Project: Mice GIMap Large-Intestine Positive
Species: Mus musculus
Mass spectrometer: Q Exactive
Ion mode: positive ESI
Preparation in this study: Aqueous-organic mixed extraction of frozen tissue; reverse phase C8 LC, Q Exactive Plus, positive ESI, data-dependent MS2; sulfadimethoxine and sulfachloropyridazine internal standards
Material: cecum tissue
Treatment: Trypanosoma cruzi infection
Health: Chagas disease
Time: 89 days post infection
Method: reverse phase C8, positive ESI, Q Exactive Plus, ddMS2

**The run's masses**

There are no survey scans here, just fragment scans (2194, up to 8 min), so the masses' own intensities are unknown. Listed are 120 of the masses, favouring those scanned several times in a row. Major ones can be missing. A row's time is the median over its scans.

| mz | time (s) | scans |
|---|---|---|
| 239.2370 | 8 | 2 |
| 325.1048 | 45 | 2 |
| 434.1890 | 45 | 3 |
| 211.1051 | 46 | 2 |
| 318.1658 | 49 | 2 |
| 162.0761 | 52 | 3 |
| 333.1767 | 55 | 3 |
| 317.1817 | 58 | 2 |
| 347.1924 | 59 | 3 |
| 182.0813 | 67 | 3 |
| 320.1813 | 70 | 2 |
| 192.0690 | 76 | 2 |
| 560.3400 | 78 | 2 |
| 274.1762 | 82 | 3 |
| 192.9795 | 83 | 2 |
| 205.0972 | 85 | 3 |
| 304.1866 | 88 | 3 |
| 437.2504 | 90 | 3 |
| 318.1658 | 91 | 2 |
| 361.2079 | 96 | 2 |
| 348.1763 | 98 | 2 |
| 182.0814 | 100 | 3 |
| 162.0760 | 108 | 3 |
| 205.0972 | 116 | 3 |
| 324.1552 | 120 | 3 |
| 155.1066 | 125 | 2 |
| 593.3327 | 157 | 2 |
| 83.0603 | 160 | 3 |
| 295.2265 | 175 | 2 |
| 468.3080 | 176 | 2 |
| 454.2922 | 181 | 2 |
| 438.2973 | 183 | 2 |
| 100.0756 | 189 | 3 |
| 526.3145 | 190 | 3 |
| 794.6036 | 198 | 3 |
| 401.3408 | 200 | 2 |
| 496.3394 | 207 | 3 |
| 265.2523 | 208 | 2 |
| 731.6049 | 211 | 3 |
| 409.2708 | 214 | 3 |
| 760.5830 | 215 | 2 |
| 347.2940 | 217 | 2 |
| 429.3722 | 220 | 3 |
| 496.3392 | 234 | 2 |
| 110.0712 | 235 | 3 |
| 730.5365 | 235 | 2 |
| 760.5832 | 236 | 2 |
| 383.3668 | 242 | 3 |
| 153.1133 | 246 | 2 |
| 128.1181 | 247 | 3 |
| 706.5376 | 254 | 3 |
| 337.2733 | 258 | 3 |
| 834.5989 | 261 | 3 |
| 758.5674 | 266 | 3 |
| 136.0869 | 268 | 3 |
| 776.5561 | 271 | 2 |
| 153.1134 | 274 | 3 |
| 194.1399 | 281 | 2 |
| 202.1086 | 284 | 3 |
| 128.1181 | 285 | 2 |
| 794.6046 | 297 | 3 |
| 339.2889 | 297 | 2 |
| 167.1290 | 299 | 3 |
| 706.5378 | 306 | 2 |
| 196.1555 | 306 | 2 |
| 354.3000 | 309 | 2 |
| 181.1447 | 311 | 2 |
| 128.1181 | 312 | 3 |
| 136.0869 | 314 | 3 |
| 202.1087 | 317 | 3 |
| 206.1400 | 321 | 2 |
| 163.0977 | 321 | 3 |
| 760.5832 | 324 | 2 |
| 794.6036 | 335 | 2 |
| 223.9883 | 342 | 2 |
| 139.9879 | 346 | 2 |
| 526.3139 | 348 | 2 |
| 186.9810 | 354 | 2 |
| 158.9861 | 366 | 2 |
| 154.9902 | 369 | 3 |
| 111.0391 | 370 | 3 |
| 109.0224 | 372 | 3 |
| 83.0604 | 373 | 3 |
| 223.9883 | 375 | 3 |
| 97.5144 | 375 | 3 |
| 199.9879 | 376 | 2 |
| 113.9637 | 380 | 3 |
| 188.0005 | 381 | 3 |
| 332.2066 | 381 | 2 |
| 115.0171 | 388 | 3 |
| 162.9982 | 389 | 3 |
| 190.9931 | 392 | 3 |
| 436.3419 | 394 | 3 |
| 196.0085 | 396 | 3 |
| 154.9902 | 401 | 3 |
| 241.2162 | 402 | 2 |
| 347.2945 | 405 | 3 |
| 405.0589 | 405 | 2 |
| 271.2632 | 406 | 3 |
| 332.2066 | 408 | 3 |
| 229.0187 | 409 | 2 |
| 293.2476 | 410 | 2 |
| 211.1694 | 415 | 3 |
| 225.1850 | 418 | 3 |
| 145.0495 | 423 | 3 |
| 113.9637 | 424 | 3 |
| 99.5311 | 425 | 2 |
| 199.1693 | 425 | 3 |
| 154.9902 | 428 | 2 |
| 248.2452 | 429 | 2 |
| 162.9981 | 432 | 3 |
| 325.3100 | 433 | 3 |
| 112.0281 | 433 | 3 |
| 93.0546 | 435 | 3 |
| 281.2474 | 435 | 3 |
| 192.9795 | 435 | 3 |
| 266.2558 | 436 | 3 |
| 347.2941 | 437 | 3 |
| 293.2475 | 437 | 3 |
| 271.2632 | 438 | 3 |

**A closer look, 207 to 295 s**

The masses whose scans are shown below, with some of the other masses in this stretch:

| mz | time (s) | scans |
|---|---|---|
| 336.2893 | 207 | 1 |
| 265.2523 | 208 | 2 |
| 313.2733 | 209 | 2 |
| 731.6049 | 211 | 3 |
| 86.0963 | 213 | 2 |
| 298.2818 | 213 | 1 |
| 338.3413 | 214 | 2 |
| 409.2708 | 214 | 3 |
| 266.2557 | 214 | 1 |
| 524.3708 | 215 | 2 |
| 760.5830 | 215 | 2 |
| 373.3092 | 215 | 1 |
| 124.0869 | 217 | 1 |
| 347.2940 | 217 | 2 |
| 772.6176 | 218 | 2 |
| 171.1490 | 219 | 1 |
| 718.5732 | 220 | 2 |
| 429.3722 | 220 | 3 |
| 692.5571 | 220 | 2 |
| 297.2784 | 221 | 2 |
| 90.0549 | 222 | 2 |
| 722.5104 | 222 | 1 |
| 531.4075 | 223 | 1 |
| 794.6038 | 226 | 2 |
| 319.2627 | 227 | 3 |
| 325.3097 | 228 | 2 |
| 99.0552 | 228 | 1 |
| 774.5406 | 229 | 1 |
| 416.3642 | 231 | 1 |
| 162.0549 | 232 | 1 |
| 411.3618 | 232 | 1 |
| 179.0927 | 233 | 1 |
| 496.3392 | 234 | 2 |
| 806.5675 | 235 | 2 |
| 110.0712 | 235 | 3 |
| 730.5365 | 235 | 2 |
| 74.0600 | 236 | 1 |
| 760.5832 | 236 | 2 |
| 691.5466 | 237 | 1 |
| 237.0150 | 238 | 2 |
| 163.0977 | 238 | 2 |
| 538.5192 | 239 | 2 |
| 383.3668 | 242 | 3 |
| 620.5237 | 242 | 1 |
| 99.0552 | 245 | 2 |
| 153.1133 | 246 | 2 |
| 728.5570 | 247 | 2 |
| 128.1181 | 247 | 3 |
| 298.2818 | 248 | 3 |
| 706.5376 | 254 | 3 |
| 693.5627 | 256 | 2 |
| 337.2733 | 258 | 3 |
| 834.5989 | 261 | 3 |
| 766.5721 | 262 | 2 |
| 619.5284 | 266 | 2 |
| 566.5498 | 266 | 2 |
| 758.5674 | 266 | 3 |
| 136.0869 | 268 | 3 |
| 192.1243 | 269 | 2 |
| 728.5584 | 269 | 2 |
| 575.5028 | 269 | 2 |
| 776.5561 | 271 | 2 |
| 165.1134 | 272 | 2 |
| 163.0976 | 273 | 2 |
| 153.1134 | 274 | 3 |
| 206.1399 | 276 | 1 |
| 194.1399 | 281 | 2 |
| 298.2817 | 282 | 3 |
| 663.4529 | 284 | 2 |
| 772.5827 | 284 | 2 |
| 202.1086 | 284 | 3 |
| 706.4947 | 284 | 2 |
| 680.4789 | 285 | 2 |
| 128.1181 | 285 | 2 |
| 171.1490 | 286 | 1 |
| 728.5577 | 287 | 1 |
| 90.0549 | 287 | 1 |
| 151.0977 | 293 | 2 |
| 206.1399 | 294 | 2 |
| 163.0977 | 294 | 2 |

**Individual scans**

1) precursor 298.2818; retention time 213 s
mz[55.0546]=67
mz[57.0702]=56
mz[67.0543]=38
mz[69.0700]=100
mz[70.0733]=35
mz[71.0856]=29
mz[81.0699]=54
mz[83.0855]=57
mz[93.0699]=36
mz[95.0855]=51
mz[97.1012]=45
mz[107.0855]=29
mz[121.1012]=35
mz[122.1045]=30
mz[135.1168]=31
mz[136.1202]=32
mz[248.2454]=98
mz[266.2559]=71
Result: A weak lead: FA 18:1 methyl ester, C19H36O2, [M+H]+. What was isolated is the M+1 isotope of that ion.

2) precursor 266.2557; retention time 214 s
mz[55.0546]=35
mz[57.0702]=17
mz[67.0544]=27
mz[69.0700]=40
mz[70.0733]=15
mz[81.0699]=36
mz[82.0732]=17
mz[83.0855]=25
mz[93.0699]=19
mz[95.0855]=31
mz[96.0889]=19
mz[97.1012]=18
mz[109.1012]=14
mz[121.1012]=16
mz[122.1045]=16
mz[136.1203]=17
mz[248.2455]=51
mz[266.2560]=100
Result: Tentative composition C18H33O+. What was isolated is the M+1 isotope of that ion.

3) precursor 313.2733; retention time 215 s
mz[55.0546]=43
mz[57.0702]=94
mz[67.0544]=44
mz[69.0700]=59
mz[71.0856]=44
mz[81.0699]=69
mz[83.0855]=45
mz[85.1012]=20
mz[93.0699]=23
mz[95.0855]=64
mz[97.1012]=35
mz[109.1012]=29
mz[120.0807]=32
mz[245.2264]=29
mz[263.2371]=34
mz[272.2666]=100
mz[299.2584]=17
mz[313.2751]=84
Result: Small ions: 109.1012 C8H13+, 97.1012 C7H13+, 95.0855 C7H11+, 93.0699 C7H9+, 85.1012 C6H13+, 83.0855 C6H11+, 81.0699 C6H9+, 71.0856 C5H11+, 69.0700 C5H9+, 67.0544 C5H7+, 57.0702 C4H9+, 55.0546 C4H7+.

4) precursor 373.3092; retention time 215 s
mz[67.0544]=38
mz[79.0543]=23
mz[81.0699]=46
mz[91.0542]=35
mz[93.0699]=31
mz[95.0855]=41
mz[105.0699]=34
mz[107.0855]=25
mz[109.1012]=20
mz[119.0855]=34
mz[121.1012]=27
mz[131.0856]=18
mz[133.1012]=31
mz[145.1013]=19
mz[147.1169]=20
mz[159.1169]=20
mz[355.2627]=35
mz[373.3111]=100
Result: Tentative composition C25H41O2+.
Assigned peaks:
67.0544 = C5H7+
79.0543 = C6H7+
81.0699 = C6H9+
91.0542 = C7H7+
93.0699 = C7H9+
95.0855 = C7H11+
105.0699 = C8H9+
107.0855 = C8H11+
109.1012 = C8H13+
119.0855 = C9H11+
121.1012 = C9H13+
131.0856 = C10H11+
133.1012 = C10H13+
145.1013 = C11H13+
147.1169 = C11H15+
159.1169 = C12H15+
373.3111 = C25H41O2+ precursor

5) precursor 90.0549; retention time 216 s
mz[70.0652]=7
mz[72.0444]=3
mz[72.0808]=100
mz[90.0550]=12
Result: The ion is C3H8NO2+. Much of the strong signal is not assigned to this ion.

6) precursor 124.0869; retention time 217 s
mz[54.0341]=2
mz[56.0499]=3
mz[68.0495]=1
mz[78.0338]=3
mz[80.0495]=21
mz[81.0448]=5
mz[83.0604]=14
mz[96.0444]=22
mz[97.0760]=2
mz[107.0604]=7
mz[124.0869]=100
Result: The ion is C6H10N3+.
Assigned peaks:
54.0341 = C3H4N+
56.0499 = C3H6N+
68.0495 = C4H6N+
78.0338 = C5H4N+
80.0495 = C5H6N+
81.0448 = C4H5N2+
83.0604 = C4H7N2+
97.0760 = C5H9N2+
107.0604 = C6H7N2+
124.0869 = C6H10N3+ precursor

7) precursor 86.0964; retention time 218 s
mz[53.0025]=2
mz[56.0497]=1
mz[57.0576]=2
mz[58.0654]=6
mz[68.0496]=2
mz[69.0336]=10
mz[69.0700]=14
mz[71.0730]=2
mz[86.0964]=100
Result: Likely formula C5H11N ([M+H]+, ion C5H12N+).
Assigned peaks:
56.0497 = C3H6N+
58.0654 = C3H8N+
69.0700 = C5H9+
86.0964 = C5H12N+ precursor
Candidates for C5H11N [M+H]+, with the chance of each:
pentan-2-imine, CCCC(C)=N, p=6%
Piperidine, C1CCNCC1, p=6%
other, p=88%

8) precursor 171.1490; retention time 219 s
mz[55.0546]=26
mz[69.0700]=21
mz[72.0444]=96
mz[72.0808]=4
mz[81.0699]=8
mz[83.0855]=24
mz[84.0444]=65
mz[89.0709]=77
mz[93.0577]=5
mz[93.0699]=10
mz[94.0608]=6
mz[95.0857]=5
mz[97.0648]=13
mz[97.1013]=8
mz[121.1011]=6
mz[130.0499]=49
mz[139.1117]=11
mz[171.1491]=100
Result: Likely formula C9H18N2O ([M+H]+, ion C9H19N2O+).
Assigned peaks:
55.0546 = C4H7+
69.0700 = C5H9+
72.0444 = C3H6NO+
72.0808 = C4H10N+
81.0699 = C6H9+
83.0855 = C6H11+
84.0444 = C4H6NO+
89.0709 = C3H9N2O+
93.0699 = C7H9+
95.0857 = C7H11+
97.0648 = C6H9O+
97.1013 = C7H13+
171.1491 = C9H19N2O+ precursor
Candidates for C9H18N2O [M+H]+, with the chance of each:
3-Cyclohexyl-1,1-dimethylurea, CN(C)C(=O)NC1CCCCC1, p=14%
other, p=86%

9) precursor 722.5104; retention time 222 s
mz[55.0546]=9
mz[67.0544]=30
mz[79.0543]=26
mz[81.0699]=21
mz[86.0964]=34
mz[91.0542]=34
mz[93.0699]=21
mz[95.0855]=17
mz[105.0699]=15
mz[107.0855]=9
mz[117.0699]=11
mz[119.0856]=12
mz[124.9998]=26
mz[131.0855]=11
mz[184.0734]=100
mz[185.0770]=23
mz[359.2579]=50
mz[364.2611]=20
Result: Tentative composition C41H73NO7P+. Likely class: Glycerophospholipids.
Assigned peaks:
55.0546 = C4H7+
67.0544 = C5H7+
79.0543 = C6H7+
81.0699 = C6H9+
86.0964 = C5H12N+
91.0542 = C7H7+
93.0699 = C7H9+
95.0855 = C7H11+
105.0699 = C8H9+
107.0855 = C8H11+
117.0699 = C9H9+
119.0856 = C9H11+
124.9998 = C2H6O4P+
131.0855 = C10H11+
184.0734 = C5H15NO4P+
359.2579 = C23H35O3+
364.2611 = C18H39NO4P+

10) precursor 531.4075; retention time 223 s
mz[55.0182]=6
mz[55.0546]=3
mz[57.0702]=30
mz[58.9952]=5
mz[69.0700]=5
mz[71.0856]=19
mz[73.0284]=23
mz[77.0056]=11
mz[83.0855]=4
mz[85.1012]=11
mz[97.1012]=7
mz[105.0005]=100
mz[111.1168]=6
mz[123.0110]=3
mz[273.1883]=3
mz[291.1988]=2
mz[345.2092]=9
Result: [M+H]+ of C30H58O5S; probably CCCCCCCCCCCCOC(=O)CCSCCC(=O)OCCCCCCC(O)CCCCC or a near isomer. Likely class: Carboxylic acids and derivatives.
Assigned peaks:
55.0182 = C3H3O+
57.0702 = C4H9+
58.9952 = C2H3S+
69.0700 = C5H9+
71.0856 = C5H11+
73.0284 = C3H5O2+
77.0056 = C2H5OS+
85.1012 = C6H13+
97.1012 = C7H13+
105.0005 = C3H5O2S+
111.1168 = C8H15+
345.2092 = C18H33O4S+

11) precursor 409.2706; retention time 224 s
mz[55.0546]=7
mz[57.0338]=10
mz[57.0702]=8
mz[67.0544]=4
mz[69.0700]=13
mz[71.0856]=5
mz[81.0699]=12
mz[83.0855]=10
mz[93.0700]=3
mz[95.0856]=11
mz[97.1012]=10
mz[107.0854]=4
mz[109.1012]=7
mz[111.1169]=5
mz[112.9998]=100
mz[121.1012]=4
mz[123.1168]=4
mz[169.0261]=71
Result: Likely formula C20H41O6P ([M+H]+, ion C20H42O6P+).
Assigned peaks:
55.0546 = C4H7+
57.0338 = C3H5O+
57.0702 = C4H9+
67.0544 = C5H7+
69.0700 = C5H9+
71.0856 = C5H11+
81.0699 = C6H9+
83.0855 = C6H11+
95.0856 = C7H11+
97.1012 = C7H13+
109.1012 = C8H13+
111.1169 = C8H15+
112.9998 = CH6O4P+
169.0261 = C4H10O5P+
Candidates for C20H41O6P [M+H]+, with the chance of each:
CCCCCCCCCCCCCCCC1OCC(COP(=O)(O)OC)O1 (in silico), p=19%
other, p=81%

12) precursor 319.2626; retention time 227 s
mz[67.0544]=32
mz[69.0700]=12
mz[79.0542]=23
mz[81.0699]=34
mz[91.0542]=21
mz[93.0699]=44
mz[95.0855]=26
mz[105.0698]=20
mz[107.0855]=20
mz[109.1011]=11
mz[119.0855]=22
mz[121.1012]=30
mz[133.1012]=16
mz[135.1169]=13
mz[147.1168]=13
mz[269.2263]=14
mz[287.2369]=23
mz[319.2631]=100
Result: A weak lead: FA 20:3;O methyl ester, C21H36O3, [M+H-H2O]+.
Assigned peaks:
67.0544 = C5H7+
69.0700 = C5H9+
79.0542 = C6H7+
81.0699 = C6H9+
91.0542 = C7H7+
93.0699 = C7H9+
95.0855 = C7H11+
105.0698 = C8H9+
107.0855 = C8H11+
109.1011 = C8H13+
119.0855 = C9H11+
121.1012 = C9H13+
133.1012 = C10H13+
135.1169 = C10H15+
147.1168 = C11H15+
269.2263 = C20H29+
287.2369 = C20H31O+
319.2631 = C21H35O2+ precursor

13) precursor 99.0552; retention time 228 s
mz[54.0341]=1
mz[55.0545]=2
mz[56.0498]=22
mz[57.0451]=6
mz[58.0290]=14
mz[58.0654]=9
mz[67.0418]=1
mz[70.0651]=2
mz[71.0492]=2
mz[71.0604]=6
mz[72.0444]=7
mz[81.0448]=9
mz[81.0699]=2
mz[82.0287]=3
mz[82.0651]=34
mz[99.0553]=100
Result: The ion is C4H7N2O+.
Assigned peaks:
56.0498 = C3H6N+
57.0451 = C2H5N2+
58.0290 = C2H4NO+
71.0604 = C3H7N2+
72.0444 = C3H6NO+
81.0448 = C4H5N2+
82.0287 = C4H4NO+
99.0553 = C4H7N2O+ precursor

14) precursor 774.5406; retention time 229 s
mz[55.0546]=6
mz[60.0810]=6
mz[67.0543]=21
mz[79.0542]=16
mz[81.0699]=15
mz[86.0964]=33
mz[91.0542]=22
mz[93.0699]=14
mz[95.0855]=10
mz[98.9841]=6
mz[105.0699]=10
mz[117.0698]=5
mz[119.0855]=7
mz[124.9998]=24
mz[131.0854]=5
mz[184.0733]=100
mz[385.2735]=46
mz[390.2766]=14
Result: Tentative composition C45H77NO7P+. Likely class: Glycerophospholipids. A better scan would help confirm this.
Assigned peaks:
55.0546 = C4H7+
60.0810 = C3H10N+
67.0543 = C5H7+
79.0542 = C6H7+
81.0699 = C6H9+
86.0964 = C5H12N+
91.0542 = C7H7+
93.0699 = C7H9+
95.0855 = C7H11+
98.9841 = H4O4P+
105.0699 = C8H9+
117.0698 = C9H9+
119.0855 = C9H11+
124.9998 = C2H6O4P+
131.0854 = C10H11+
184.0733 = C5H15NO4P+
385.2735 = C25H37O3+
390.2766 = C20H41NO4P+

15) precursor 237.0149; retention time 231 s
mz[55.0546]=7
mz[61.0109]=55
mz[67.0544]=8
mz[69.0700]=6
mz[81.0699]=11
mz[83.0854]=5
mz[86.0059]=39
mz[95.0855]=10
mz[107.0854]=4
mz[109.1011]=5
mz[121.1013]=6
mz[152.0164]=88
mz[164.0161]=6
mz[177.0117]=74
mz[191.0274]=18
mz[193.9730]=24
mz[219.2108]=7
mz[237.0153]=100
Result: Tentatively 2-(4,5-dihydro-1,3-thiazol-2-yl)-1,3-benzothiazol-6-ol, Oc1ccc2nc(C3=NCCS3)sc2c1 (C10H8N2OS2, [M+H]+). Likely class: Benzothiazoles.
Assigned peaks:
61.0109 = C2H5S+
86.0059 = C3H4NS+
152.0164 = C7H6NOS+
164.0161 = C8H6NOS+
177.0117 = C8H5N2OS+
191.0274 = C9H7N2OS+
237.0153 = C10H9N2OS2+ precursor
Candidates for C10H8N2OS2 [M+H]+, with the chance of each:
2-(4,5-dihydro-1,3-thiazol-2-yl)-1,3-benzothiazol-6-ol, Oc1ccc2nc(C3=NCCS3)sc2c1, p=52%
2-(4,5-dihydro-1,3-thiazol-2-yl)-1,2-benzothiazol-3-one, O=c1c2ccccc2sn1C1=NCCS1, p=4%
2-(4,5-dihydro-1,3-thiazol-2-yl)-1,3-benzothiazol-4-ol, Oc1cccc2sc(C3=NCCS3)nc12, p=4%
other, p=40%

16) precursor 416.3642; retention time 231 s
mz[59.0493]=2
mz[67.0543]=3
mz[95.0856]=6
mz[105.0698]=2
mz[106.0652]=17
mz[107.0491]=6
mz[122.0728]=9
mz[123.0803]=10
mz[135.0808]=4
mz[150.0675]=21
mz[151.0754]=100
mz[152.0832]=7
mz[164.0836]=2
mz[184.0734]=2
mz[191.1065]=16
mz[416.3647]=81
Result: Small ions: 123.0803 C8H11O+, 107.0491 C7H7O+, 106.0652 C7H8N+, 95.0856 C7H11+. Candidate ion formulas, none certain: C24H51NO2P+, score 0.14.

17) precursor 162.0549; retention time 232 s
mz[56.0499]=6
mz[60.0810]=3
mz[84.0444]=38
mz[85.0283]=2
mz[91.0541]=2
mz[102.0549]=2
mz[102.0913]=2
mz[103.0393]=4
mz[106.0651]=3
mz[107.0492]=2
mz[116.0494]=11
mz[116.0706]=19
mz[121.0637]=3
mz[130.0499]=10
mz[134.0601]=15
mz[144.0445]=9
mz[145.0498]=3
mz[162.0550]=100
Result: Likely formula C9H7NO2 ([M+H]+, ion C9H8NO2+).

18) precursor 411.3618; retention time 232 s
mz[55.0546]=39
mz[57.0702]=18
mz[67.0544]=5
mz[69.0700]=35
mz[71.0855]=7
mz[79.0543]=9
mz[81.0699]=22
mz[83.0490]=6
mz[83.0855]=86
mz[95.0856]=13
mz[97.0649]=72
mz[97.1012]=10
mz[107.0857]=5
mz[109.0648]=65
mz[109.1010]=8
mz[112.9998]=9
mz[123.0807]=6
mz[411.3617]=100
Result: Tentatively Stigmasta-4,22-dien-3-one, CCC(C=CC(C)C1CCC2C3CCC4=CC(=O)CCC4(C)C3CCC12C)C(C)C (C29H46O, [M+H]+). Likely class: Steroids and steroid derivatives.
Assigned peaks:
55.0546 = C4H7+
57.0702 = C4H9+
67.0544 = C5H7+
69.0700 = C5H9+
71.0855 = C5H11+
79.0543 = C6H7+
81.0699 = C6H9+
83.0490 = C5H7O+
83.0855 = C6H11+
95.0856 = C7H11+
97.0649 = C6H9O+
97.1012 = C7H13+
107.0857 = C8H11+
109.0648 = C7H9O+
109.1010 = C8H13+
123.0807 = C8H11O+
411.3617 = C29H47O+ precursor
Candidates for C29H46O [M+H]+, with the chance of each:
Stigmasta-4,22-dien-3-one, CCC(C=CC(C)C1CCC2C3CCC4=CC(=O)CCC4(C)C3CCC12C)C(C)C, p=57%
other, p=43%

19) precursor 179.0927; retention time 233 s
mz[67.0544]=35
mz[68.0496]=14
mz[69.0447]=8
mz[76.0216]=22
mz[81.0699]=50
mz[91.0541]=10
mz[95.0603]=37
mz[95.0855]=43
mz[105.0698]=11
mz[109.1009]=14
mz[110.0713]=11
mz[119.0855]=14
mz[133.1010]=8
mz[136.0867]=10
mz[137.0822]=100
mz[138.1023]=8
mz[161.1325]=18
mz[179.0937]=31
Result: Likely formula C8H10N4O ([M+H]+, ion C8H11N4O+).
Assigned peaks:
67.0544 = C5H7+
68.0496 = C4H6N+
69.0447 = C3H5N2+
81.0699 = C6H9+
95.0603 = C5H7N2+
110.0713 = C5H8N3+
136.0867 = C7H10N3+
137.0822 = C6H9N4+
179.0937 = C8H11N4O+ precursor

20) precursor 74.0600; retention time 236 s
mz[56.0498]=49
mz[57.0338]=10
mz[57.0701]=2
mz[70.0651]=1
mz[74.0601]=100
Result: Tentatively Aminoacetone, CC(=O)CN (C3H7NO, [M+H]+).
Assigned peaks:
56.0498 = C3H6N+
57.0338 = C3H5O+
74.0601 = C3H8NO+ precursor
Candidates for C3H7NO [M+H]+, with the chance of each:
Aminoacetone, CC(=O)CN, p=52%
other, p=48%

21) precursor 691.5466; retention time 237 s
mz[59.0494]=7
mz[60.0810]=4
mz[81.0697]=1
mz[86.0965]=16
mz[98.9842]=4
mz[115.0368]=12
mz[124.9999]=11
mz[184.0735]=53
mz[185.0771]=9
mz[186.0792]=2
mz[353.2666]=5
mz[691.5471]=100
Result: A weak lead: PC O-30:1, C38H76NO7P, [M+H]+. What was isolated is the M+1 isotope of that ion.

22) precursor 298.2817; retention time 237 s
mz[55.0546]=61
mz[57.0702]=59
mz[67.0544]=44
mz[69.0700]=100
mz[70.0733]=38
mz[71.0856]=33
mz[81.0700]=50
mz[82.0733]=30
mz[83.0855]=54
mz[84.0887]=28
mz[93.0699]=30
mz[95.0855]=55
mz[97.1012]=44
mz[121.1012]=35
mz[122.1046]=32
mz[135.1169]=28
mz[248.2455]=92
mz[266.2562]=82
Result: A weak lead: FA 18:1 methyl ester, C19H36O2, [M+H]+. What was isolated is the M+1 isotope of that ion.

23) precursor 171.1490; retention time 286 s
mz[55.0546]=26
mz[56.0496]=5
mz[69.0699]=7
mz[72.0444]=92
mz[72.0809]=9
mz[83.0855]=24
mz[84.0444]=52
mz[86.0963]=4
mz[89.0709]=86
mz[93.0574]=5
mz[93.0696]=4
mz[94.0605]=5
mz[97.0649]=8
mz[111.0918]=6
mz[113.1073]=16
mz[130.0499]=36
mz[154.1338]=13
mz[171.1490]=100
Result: Likely formula C9H18N2O ([M+H]+, ion C9H19N2O+).
Assigned peaks:
55.0546 = C4H7+
56.0496 = C3H6N+
69.0699 = C5H9+
72.0444 = C3H6NO+
72.0809 = C4H10N+
83.0855 = C6H11+
84.0444 = C4H6NO+
86.0963 = C5H12N+
89.0709 = C3H9N2O+
93.0696 = C7H9+
97.0649 = C6H9O+
111.0918 = C6H11N2+
113.1073 = C6H13N2+
171.1490 = C9H19N2O+ precursor
Candidates for C9H18N2O [M+H]+, with the chance of each:
3-Cyclohexyl-1,1-dimethylurea, CN(C)C(=O)NC1CCCCC1, p=14%
other, p=86%

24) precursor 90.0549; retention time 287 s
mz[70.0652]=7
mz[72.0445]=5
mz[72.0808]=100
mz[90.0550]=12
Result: The ion is C3H8NO2+. Much of the strong signal is not assigned to this ion.

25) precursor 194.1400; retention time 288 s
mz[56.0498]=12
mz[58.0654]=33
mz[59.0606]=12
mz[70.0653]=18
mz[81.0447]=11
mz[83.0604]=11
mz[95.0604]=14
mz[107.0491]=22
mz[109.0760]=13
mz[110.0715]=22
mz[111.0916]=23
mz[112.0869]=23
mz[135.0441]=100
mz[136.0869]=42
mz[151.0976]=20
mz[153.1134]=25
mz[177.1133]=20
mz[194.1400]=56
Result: Tentative composition C9H16N5+.
Assigned peaks:
56.0498 = C3H6N+
58.0654 = C3H8N+
59.0606 = C2H7N2+
70.0653 = C4H8N+
81.0447 = C4H5N2+
83.0604 = C4H7N2+
95.0604 = C5H7N2+
109.0760 = C6H9N2+
110.0715 = C5H8N3+
111.0916 = C6H11N2+
112.0869 = C5H10N3+
136.0869 = C7H10N3+
151.0976 = C7H11N4+
153.1134 = C7H13N4+
194.1400 = C9H16N5+ precursor

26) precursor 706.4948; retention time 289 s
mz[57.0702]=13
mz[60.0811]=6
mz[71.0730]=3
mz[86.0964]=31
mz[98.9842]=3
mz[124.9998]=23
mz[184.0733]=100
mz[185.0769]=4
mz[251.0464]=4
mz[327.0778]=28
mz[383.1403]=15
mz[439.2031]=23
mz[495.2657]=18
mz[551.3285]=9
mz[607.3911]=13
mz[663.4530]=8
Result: Small ions: 86.0964 C5H12N+, 60.0811 C3H10N+, 57.0702 C4H9+.

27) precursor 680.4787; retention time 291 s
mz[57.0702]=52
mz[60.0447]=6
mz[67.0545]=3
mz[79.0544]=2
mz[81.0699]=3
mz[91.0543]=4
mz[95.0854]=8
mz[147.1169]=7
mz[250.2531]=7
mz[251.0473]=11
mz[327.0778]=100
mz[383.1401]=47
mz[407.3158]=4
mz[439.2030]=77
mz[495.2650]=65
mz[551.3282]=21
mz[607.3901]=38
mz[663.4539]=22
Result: Likely Tris(2,4-di-tert-butylphenyl)phosphate, CC(C)(C)c1ccc(OP(=O)(Oc2ccc(C(C)(C)C)cc2C(C)(C)C)Oc2ccc(C(C)(C)C)cc2C(C)(C)C)c(C(C)(C)C)c1 (C42H63O4P, [M+NH4]+).
Assigned peaks:
57.0702 = C4H9+ (piece *C(C)(C)C)
91.0543 = C7H7+
95.0854 = C7H11+
147.1169 = C11H15+
250.2531 = C17H32N+
251.0473 = C12H12O4P+
327.0778 = C18H16O4P+
383.1401 = C22H24O4P+
439.2030 = C26H32O4P+
495.2650 = C30H40O4P+
551.3282 = C34H48O4P+
607.3901 = C38H56O4P+
663.4539 = C42H64O4P+
Candidates for C42H63O4P [M+NH4]+, with the chance of each:
Tris(2,4-di-tert-butylphenyl)phosphate, CC(C)(C)c1ccc(OP(=O)(Oc2ccc(C(C)(C)C)cc2C(C)(C)C)Oc2ccc(C(C)(C)C)cc2C(C)(C)C)c(C(C)(C)C)c1, p=73%
other, p=27%

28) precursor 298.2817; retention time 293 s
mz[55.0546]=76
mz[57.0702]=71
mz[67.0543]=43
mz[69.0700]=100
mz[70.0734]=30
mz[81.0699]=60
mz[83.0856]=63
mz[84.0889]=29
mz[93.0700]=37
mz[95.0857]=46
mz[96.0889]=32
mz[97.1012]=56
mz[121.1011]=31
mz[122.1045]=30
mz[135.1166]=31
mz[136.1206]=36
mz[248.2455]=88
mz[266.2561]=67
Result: A weak lead: FA 18:1 methyl ester, C19H36O2, [M+H]+. What was isolated is the M+1 isotope of that ion.

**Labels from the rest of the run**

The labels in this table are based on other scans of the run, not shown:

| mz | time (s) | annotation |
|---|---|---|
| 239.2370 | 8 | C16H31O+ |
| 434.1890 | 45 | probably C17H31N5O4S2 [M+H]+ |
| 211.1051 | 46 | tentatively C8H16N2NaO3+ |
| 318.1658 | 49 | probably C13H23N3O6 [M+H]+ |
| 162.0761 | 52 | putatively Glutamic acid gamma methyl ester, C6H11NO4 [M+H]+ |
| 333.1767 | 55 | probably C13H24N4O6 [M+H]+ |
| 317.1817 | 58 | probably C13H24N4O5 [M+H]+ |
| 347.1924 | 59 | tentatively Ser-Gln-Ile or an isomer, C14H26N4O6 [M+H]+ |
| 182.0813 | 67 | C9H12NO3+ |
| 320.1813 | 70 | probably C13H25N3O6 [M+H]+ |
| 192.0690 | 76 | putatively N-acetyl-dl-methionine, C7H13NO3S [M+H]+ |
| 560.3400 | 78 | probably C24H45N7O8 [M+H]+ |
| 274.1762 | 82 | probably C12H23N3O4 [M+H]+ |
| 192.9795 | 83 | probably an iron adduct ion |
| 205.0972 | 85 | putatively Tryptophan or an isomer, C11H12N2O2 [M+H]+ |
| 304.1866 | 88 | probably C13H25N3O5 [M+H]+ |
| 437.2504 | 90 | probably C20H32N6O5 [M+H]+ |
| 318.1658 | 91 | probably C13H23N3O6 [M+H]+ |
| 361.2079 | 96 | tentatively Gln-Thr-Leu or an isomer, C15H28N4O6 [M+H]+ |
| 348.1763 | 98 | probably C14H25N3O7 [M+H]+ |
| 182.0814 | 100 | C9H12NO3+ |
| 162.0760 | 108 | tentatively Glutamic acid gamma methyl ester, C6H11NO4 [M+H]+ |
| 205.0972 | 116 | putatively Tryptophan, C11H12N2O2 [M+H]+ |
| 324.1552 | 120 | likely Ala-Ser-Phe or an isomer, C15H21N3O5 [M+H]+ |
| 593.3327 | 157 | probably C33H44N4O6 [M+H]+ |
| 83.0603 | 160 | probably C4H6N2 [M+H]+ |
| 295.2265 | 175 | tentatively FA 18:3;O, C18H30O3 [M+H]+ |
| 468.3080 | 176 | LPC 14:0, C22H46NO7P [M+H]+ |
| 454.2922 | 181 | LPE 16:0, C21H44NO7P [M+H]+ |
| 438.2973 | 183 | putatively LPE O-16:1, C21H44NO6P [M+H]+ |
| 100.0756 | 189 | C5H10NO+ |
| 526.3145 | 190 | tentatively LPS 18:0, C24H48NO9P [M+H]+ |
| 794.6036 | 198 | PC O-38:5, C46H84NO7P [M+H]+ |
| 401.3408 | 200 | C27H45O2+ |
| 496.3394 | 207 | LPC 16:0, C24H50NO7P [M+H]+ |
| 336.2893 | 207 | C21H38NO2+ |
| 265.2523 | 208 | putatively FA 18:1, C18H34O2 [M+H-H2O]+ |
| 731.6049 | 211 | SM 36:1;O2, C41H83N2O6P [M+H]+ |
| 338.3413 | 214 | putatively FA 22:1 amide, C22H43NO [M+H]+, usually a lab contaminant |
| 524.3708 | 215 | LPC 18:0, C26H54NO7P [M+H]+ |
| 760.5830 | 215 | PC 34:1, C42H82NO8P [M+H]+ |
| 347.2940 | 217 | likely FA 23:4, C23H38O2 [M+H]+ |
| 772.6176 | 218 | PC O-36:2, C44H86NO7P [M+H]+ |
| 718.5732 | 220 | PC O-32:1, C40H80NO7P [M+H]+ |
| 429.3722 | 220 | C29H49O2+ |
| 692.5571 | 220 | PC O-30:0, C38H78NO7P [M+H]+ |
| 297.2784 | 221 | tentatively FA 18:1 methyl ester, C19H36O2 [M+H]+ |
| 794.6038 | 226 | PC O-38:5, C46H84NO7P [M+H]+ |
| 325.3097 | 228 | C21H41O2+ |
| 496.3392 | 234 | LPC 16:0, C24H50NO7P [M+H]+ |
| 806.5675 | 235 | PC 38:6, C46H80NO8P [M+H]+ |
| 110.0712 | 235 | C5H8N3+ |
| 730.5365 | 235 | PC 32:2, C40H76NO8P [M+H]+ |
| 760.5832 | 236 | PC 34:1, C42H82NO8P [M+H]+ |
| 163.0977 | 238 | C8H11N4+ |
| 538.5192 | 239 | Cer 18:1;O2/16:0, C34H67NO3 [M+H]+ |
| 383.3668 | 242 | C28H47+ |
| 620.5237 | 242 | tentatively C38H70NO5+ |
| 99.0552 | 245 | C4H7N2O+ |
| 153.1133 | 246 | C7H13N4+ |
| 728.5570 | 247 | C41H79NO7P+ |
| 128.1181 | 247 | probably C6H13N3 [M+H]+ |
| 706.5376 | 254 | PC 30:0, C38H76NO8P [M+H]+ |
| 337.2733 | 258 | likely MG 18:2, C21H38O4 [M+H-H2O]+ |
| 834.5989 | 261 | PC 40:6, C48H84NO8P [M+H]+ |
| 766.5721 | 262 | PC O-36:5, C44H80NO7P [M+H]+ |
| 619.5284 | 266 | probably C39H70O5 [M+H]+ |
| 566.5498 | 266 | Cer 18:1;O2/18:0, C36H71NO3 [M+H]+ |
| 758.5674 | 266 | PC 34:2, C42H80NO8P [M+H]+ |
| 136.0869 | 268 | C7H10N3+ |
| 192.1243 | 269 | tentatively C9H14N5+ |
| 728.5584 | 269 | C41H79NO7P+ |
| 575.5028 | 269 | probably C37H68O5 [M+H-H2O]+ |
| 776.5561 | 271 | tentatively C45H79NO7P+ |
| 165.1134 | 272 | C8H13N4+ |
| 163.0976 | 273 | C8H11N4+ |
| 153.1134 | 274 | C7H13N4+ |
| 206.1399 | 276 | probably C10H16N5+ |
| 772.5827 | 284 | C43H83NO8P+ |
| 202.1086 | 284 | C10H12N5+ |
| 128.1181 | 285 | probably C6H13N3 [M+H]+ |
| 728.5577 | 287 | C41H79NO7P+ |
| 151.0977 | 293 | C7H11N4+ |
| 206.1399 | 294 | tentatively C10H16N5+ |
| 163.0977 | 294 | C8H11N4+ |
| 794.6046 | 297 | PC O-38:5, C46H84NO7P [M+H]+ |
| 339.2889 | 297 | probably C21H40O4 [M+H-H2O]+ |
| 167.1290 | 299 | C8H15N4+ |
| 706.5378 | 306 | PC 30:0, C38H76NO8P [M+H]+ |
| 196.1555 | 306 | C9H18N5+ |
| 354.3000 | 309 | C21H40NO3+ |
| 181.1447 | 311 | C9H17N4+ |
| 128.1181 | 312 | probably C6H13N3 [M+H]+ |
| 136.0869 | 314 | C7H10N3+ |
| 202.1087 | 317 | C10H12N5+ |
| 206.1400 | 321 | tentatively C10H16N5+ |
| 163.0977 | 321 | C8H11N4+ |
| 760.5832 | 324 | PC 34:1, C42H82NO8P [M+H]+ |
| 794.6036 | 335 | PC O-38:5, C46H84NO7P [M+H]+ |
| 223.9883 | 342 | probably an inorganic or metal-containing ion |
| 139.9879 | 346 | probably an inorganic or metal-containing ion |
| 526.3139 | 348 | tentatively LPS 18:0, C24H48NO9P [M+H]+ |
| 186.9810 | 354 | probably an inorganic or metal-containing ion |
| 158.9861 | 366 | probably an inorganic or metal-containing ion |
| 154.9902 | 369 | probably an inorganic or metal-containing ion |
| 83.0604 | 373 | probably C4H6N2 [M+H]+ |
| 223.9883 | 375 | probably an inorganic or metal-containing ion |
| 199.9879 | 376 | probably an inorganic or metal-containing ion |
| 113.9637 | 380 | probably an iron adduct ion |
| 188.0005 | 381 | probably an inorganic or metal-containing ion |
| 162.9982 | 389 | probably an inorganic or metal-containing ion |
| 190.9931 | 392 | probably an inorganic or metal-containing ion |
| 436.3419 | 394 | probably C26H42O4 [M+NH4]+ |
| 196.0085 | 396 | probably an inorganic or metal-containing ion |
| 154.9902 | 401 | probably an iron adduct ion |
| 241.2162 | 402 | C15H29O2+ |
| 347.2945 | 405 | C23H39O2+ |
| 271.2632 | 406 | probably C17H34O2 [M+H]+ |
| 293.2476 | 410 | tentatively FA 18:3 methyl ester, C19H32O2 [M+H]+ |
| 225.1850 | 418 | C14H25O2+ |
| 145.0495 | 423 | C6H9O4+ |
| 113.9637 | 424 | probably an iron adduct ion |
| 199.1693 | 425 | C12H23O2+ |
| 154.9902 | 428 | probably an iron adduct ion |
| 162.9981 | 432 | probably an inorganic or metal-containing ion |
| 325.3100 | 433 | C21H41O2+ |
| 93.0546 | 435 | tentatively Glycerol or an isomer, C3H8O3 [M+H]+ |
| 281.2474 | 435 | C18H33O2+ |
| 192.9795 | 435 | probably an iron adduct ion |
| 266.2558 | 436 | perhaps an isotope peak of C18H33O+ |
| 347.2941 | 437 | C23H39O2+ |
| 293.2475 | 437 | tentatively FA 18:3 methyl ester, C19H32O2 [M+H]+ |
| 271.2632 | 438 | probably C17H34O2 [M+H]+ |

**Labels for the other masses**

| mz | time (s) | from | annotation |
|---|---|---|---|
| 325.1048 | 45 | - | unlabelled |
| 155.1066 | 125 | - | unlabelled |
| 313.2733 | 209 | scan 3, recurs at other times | unlabelled (perhaps background, or a peak's tail) |
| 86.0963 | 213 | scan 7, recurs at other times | probably C5H11N [M+H]+ (perhaps background, or a peak's tail) |
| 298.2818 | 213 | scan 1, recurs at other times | perhaps an isotope peak of C19H37O2+ (perhaps background, or a peak's tail) |
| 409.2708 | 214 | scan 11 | probably C20H41O6P [M+H]+ |
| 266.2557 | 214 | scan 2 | perhaps an isotope peak of C18H33O+ |
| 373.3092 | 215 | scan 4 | tentatively C25H41O2+ |
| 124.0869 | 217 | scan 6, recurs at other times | C6H10N3+ (perhaps background, or a peak's tail) |
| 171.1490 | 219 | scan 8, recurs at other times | probably C9H18N2O [M+H]+ (perhaps background, or a peak's tail) |
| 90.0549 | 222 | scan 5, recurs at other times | probably C3H8NO2+ (the spectrum may be mixed) (perhaps background, or a peak's tail) |
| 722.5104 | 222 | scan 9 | tentatively C41H73NO7P+ |
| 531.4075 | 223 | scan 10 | likely CCCCCCCCCCCCOC(=O)CCSCCC(=O)OCCCCCCC(O)CCCCC or an isomer, C30H58O5S [M+H]+, usually a lab contaminant |
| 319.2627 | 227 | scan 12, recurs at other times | tentatively FA 20:3;O methyl ester, C21H36O3 [M+H-H2O]+ (perhaps background, or a peak's tail) |
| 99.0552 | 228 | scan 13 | C4H7N2O+ |
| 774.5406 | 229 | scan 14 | tentatively C45H77NO7P+ |
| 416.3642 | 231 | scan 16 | unlabelled |
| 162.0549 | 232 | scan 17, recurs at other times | probably C9H7NO2 [M+H]+ (perhaps background, or a peak's tail) |
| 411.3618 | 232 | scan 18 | tentatively Stigmasta-4,22-dien-3-one, C29H46O [M+H]+ |
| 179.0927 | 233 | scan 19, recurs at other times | probably C8H10N4O [M+H]+ (perhaps background, or a peak's tail) |
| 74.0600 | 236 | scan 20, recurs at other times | tentatively Aminoacetone, C3H7NO [M+H]+ (perhaps background, or a peak's tail) |
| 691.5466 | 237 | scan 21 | perhaps an isotope peak of C38H77NO7P+ |
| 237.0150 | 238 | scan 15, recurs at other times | tentatively 2-(4,5-dihydro-1,3-thiazol-2-yl)-1,3-benzothiazol-6-ol, C10H8N2OS2 [M+H]+ (perhaps background, or a peak's tail) |
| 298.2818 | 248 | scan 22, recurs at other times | perhaps an isotope peak of C19H37O2+ (perhaps background, or a peak's tail) |
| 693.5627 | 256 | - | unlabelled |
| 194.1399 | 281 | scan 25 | tentatively C9H16N5+ |
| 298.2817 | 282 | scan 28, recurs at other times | perhaps an isotope peak of C19H37O2+ (perhaps background, or a peak's tail) |
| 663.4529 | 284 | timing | probably [M+H]+ of the molecule that gives 680.4789 (likely Tris(2,4-di-tert-butylphenyl)phosphate), usually a lab contaminant |
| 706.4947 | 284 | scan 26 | unlabelled |
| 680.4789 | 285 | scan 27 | likely Tris(2,4-di-tert-butylphenyl)phosphate, C42H63O4P [M+NH4]+, usually a lab contaminant |
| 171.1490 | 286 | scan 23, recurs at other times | probably C9H18N2O [M+H]+ (perhaps background, or a peak's tail) |
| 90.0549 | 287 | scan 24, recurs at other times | probably C3H8NO2+ (the spectrum may be mixed) (perhaps background, or a peak's tail) |
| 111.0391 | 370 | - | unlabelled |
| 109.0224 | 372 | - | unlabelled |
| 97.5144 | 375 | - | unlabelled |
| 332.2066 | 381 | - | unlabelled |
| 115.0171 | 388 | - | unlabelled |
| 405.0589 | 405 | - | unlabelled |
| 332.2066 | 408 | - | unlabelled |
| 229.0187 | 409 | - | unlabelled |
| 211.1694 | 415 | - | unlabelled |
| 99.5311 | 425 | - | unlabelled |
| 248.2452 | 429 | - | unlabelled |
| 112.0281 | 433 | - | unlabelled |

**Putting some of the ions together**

- At 285 s, 2 masses probably come from one molecule, likely Tris(2,4-di-tert-butylphenyl)phosphate (C42H63O4P), usually a lab contaminant: 680.4789 [M+NH4]+ and 663.4529 [M+H]+.